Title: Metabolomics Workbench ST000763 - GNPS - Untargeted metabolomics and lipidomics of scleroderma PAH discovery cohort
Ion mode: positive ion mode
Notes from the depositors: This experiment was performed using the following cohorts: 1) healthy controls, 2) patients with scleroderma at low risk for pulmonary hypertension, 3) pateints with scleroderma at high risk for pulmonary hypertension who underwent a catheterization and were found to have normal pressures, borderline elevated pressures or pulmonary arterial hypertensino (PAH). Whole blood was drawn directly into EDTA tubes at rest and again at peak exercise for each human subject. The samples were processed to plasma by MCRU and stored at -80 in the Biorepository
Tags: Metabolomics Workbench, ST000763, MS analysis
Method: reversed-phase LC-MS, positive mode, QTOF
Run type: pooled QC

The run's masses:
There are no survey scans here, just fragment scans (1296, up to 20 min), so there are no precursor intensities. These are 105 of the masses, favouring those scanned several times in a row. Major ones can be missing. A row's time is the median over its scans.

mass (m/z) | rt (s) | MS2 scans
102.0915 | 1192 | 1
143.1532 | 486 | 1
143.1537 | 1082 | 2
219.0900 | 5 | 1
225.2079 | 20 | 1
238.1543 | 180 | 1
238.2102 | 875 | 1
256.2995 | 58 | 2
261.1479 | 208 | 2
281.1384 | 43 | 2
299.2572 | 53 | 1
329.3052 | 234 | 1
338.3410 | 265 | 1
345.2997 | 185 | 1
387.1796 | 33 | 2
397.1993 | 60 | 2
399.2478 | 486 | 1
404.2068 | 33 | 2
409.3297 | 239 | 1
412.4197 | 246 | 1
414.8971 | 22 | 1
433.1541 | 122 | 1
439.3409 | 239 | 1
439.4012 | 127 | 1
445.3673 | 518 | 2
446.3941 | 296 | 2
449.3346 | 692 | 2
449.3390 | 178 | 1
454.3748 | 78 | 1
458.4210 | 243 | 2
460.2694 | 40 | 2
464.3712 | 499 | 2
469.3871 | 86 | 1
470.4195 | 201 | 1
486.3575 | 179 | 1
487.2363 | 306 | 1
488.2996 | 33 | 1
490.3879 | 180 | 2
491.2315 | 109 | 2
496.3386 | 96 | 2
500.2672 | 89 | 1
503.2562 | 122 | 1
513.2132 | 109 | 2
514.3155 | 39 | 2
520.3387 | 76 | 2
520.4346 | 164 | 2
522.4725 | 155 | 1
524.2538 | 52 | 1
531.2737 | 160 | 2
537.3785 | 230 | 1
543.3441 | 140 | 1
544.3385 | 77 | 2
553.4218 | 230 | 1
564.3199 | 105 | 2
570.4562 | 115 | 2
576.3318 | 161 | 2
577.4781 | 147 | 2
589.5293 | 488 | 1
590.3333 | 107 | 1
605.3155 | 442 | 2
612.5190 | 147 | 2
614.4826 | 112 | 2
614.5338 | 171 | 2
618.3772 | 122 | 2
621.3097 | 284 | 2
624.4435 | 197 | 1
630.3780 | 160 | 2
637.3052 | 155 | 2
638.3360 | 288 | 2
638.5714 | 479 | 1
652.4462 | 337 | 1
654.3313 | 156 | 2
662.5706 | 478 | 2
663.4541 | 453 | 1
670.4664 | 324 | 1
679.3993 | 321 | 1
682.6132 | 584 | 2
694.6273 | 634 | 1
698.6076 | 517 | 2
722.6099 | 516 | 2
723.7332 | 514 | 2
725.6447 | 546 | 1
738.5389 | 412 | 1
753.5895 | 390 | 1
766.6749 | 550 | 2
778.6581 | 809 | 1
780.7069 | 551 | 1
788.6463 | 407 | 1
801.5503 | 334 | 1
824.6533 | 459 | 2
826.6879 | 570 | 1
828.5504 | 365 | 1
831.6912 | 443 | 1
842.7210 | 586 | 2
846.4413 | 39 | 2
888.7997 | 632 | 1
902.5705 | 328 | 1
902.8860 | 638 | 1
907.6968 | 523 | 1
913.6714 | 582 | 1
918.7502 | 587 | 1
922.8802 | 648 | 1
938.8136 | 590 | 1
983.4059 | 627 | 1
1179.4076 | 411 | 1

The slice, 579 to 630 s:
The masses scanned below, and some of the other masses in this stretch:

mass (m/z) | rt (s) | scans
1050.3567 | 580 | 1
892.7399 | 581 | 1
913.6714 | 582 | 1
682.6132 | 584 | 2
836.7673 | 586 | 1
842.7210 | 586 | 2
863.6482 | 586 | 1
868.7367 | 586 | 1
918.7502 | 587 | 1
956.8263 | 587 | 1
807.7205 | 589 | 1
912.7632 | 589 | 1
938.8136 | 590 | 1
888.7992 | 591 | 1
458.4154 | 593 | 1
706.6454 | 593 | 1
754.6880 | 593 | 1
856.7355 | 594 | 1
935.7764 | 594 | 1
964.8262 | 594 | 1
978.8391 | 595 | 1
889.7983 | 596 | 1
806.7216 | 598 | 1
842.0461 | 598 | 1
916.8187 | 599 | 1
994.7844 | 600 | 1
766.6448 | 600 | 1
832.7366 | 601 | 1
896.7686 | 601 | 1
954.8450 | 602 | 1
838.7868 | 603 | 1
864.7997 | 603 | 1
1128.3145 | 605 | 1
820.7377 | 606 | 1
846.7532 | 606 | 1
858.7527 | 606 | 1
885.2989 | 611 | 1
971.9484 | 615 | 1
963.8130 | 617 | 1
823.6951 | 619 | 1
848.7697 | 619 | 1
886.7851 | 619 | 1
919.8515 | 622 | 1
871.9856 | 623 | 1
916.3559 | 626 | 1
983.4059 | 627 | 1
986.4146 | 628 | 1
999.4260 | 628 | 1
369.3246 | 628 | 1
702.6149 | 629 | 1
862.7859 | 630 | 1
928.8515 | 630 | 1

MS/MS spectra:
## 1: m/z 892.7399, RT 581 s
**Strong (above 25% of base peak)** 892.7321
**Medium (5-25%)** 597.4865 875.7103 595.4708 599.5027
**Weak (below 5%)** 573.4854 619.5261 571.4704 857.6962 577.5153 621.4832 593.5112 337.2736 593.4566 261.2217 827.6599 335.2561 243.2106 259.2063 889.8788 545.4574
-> Level 3: TG 54:8 | C57H94O6 | [M+NH4]+.
Assigned peaks: 261.2217 = C18H29O+ | 335.2561 = C21H35O3+ | 337.2736 = C21H37O3+ | 571.4704 = C37H63O4+ | 573.4854 = C37H65O4+ | 577.5153 = C37H69O4+ | 593.4566 = C39H61O4+ | 593.5112 = C37H69O5+ | 595.4708 = C39H63O4+ | 597.4865 = C39H65O4+ | 599.5027 = C39H67O4+ | 619.5261 = C39H71O5+ | 857.6962 = C57H93O5+ (H2O + NH3 lost) | 875.7103 = C57H95O6+ (NH3 lost) | 892.7321 = C57H98NO6+ precursor

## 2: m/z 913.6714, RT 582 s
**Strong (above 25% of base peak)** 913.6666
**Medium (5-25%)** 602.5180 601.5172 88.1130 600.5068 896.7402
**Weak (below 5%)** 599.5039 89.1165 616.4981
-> Comes out with scan 1, and together they fit one molecule, C57H94O6, as [M+NH4]+ there and [M+K]+ here. So this ion is probably C57H94KO6+.
Assigned peaks: 599.5039 = C39H67O4+ | 600.5068 = C41H69K+• | 601.5172 = C39H69O4+ | 602.5180 = C41H71K+• | 913.6666 = C57H94KO6+ precursor

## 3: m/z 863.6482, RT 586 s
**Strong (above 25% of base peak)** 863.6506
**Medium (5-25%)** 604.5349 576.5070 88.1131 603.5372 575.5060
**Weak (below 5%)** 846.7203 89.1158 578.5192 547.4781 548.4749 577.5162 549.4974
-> Best ion formula, uncertain: C53H92KO6+.
Assigned peaks: 575.5060 = C37H67O4+ | 576.5070 = C39H69K+• | 603.5372 = C39H71O4+ | 604.5349 = C41H73K+• | 863.6506 = C53H92KO6+ precursor

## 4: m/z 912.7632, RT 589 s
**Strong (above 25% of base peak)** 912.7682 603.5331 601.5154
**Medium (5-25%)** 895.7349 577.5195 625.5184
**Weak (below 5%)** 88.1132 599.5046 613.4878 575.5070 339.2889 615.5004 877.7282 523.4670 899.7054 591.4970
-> Best ion formula, uncertain: C57H102NO7+.
Assigned peaks: 339.2889 = C21H39O3+ | 577.5195 = C37H69O4+ | 599.5046 = C39H67O4+ | 601.5154 = C39H69O4+ | 603.5331 = C39H71O4+ | 615.5004 = C39H67O5+ | 625.5184 = C41H69O4+ | 877.7282 = C57H97O6+ (H2O + NH3 lost) | 895.7349 = C57H99O7+ (NH3 lost) | 912.7682 = C57H102NO7+ precursor

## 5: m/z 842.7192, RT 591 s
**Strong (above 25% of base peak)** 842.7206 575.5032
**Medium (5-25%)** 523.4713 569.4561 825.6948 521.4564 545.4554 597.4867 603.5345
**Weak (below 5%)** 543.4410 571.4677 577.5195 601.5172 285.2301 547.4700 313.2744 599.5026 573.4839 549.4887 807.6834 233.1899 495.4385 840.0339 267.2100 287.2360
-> [M+NH4]+ of TG 50:5, C53H92O6 (rule-based lipid annotation).
Assigned peaks: 233.1899 = C16H25O+ | 313.2744 = C19H37O3+ | 495.4385 = C31H59O4+ | 521.4564 = C33H61O4+ | 523.4713 = C33H63O4+ | 543.4410 = C35H59O4+ | 545.4554 = C35H61O4+ | 547.4700 = C35H63O4+ | 549.4887 = C35H65O4+ | 569.4561 = C37H61O4+ | 575.5032 = C37H67O4+ | 577.5195 = C37H69O4+ | 597.4867 = C39H65O4+ | 599.5026 = C39H67O4+ | 601.5172 = C39H69O4+ | 603.5345 = C39H71O4+ | 807.6834 = C53H91O5+ (H2O + NH3 lost) | 825.6948 = C53H93O6+ (NH3 lost) | 842.7206 = C53H96NO6+ precursor

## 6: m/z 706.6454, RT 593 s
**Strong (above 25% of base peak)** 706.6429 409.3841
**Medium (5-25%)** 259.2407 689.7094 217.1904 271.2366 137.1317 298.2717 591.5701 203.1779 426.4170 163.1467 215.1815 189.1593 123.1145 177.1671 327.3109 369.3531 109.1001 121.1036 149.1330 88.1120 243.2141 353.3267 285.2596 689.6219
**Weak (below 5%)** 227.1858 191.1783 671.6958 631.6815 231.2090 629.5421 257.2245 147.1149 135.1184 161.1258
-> Small ions: 149.1330 C11H17+, 88.1120 C5H14N+. Formula: undetermined. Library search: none.

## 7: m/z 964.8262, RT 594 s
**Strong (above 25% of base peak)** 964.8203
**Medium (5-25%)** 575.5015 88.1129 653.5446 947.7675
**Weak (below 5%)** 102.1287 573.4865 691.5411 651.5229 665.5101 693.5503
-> Small ions: 102.1287 C6H16N+, 88.1129 C5H14N+. Formula: undetermined. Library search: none.

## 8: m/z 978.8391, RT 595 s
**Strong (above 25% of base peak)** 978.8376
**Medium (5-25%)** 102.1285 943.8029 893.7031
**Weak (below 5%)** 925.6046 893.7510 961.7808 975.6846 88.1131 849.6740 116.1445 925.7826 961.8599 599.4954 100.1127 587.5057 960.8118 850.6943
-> Mass differences fit H2O + NH3 to 943.8029. Small ions: 116.1445 C7H18N+, 102.1285 C6H16N+, 100.1127 C6H14N+, 88.1131 C5H14N+. Formula: undetermined. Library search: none.

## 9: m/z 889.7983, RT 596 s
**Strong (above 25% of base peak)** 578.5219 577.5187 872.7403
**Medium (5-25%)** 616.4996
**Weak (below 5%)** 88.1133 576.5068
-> Best ion formula, uncertain: C56H106NO6+. The selected precursor is its M+1 isotope peak.

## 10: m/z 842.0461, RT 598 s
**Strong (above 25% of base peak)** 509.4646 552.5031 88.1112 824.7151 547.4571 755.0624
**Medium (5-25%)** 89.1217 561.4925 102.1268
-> Small ions: 102.1268 C6H16N+, 88.1112 C5H14N+. Formula: undetermined. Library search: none.

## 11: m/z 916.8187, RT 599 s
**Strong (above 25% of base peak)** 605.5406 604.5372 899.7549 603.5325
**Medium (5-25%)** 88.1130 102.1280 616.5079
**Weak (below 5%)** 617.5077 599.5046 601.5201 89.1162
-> Small ions: 102.1280 C6H16N+, 88.1130 C5H14N+. Formula: undetermined. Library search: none.

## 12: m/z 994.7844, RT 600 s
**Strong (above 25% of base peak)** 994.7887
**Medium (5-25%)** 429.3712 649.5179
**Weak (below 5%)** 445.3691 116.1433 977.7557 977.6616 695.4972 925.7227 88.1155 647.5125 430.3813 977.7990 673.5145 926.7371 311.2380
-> Ion formula C65H104NO6+; adduct and structure open. (p = 0.96). Likely class: Glycerolipids. A better scan would help confirm this.
Assigned peaks: 429.3712 = C29H49O2+ | 445.3691 = C29H49O3+ | 649.5179 = C43H69O4+ | 925.7227 = C61H97O6+ (C4H7N lost) | 977.7557 = C65H101O6+ (NH3 lost) | 994.7887 = C65H104NO6+ precursor

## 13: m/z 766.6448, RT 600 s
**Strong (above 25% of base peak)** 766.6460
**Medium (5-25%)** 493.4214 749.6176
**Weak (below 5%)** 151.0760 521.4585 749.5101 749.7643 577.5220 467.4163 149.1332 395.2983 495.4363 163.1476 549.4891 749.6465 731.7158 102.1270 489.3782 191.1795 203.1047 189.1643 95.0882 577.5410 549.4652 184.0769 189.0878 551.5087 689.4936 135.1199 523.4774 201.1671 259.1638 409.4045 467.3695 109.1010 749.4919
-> Mass differences fit NH3 to 749.6176. Small ions: 149.1332 C11H17+, 109.1010 C8H13+, 102.1270 C6H16N+. Formula: undetermined. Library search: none.

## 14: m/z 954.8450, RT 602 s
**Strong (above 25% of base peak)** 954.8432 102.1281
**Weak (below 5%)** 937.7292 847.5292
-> Best ion formula, uncertain: C61H112NO6+. (p = 0.55)

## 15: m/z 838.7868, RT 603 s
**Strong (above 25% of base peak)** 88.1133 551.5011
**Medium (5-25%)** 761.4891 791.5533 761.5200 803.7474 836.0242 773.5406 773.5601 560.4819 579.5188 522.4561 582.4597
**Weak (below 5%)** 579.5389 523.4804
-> Best ion formula, uncertain: C52H104NO6+. A better scan would help confirm this.

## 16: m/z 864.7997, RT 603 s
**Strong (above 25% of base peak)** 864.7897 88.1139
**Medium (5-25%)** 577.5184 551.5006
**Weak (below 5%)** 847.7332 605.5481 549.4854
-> Best ion formula, uncertain: C54H106NO6+. A better scan would help confirm this.

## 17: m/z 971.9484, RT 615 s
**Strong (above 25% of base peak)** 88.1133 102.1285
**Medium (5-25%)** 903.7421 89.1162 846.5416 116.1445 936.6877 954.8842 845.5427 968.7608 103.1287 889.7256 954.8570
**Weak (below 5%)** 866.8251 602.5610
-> Small ions: 116.1445 C7H18N+, 102.1285 C6H16N+. Formula: undetermined. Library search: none.

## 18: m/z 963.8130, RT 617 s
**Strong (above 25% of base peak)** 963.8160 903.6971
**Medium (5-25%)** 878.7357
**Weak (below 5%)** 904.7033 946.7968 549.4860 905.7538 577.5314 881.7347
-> Best ion formula, uncertain: C62H108NO6+. The selected precursor is its M+1 isotope peak.

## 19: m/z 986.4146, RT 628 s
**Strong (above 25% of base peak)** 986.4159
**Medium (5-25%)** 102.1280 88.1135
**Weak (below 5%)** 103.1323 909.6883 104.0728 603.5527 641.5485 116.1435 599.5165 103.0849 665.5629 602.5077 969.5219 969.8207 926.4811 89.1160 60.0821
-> Small ions: 116.1435 C7H18N+, 102.1280 C6H16N+. Formula: undetermined. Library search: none.

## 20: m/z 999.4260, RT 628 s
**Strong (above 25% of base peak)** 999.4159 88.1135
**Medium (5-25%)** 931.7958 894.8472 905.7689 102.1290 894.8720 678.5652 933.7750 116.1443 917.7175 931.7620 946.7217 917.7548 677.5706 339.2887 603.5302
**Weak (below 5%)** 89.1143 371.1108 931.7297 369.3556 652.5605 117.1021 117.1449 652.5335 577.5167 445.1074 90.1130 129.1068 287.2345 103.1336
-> Small ions: 117.1021 C5H13N2O+, 116.1443 C7H18N+. Formula: undetermined. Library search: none.

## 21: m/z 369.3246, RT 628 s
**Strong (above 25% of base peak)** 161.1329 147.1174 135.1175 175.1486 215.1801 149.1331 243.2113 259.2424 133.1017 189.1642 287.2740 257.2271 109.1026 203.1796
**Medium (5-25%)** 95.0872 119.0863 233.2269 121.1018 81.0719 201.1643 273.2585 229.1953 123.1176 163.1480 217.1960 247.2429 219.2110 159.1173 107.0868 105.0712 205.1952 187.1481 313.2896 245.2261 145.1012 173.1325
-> Small ions: 173.1325 C13H17+, 163.1480 C12H19+, 161.1329 C12H17+, 159.1173 C12H15+, 149.1331 C11H17+, 147.1174 C11H15+, 145.1012 C11H13+, 135.1175 C10H15+, 133.1017 C10H13+, 123.1176 C9H15+, 121.1018 C9H13+, 119.0863 C9H11+. Ranked ion formulas (unconfirmed): C25H41N2+ 0.29. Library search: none.

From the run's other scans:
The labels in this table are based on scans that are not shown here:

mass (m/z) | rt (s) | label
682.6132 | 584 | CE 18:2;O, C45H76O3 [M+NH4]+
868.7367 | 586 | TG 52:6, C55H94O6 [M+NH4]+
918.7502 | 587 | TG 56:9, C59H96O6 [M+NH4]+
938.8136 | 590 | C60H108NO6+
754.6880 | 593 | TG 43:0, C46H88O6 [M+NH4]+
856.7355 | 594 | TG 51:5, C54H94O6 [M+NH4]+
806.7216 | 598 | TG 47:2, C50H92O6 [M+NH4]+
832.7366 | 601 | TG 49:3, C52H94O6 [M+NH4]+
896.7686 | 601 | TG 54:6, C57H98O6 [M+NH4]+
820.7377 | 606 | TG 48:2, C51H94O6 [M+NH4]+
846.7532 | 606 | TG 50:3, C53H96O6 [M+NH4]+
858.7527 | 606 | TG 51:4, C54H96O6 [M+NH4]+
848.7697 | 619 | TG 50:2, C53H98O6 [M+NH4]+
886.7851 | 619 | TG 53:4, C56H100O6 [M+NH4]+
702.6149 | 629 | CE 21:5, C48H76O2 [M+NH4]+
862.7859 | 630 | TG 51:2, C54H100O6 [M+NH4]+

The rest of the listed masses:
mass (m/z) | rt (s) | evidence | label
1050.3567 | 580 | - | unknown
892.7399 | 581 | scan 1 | TG 54:8, C57H94O6 [M+NH4]+
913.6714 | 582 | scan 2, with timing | probably [M+K]+ of the molecule that gives 892.7399 (TG 54:8)
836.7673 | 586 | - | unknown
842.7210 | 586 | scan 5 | TG 50:5, C53H92O6 [M+NH4]+
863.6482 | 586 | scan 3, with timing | probably [M+K]+ of the molecule that gives 842.7210 (TG 50:5)
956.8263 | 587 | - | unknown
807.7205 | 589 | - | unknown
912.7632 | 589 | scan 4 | tentatively C57H102NO7+
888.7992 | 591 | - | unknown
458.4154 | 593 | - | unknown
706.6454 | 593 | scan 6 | unknown
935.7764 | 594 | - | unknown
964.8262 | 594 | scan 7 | unknown
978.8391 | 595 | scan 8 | unknown
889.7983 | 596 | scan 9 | perhaps an isotope peak of C56H106NO6+
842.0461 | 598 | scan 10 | unknown
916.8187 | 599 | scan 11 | unknown
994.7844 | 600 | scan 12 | probably C65H104NO6+
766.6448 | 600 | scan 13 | unknown
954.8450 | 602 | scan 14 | tentatively C61H112NO6+
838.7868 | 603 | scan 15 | tentatively C52H104NO6+
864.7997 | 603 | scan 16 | tentatively C54H106NO6+
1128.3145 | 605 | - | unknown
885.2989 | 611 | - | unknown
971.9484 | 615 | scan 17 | unknown
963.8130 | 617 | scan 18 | perhaps an isotope peak of C62H108NO6+
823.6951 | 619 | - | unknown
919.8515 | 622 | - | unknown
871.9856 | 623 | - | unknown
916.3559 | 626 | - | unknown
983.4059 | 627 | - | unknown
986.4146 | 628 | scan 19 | unknown
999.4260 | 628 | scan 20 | unknown
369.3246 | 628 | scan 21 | unknown
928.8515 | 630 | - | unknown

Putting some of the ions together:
- At 581 s, 2 masses probably come from one molecule, TG 54:8 (C57H94O6): 892.7399 [M+NH4]+ and 913.6714 [M+K]+.
- At 586 s, 2 masses probably come from one molecule, TG 50:5 (C53H92O6): 842.7210 [M+NH4]+ and 863.6482 [M+K]+.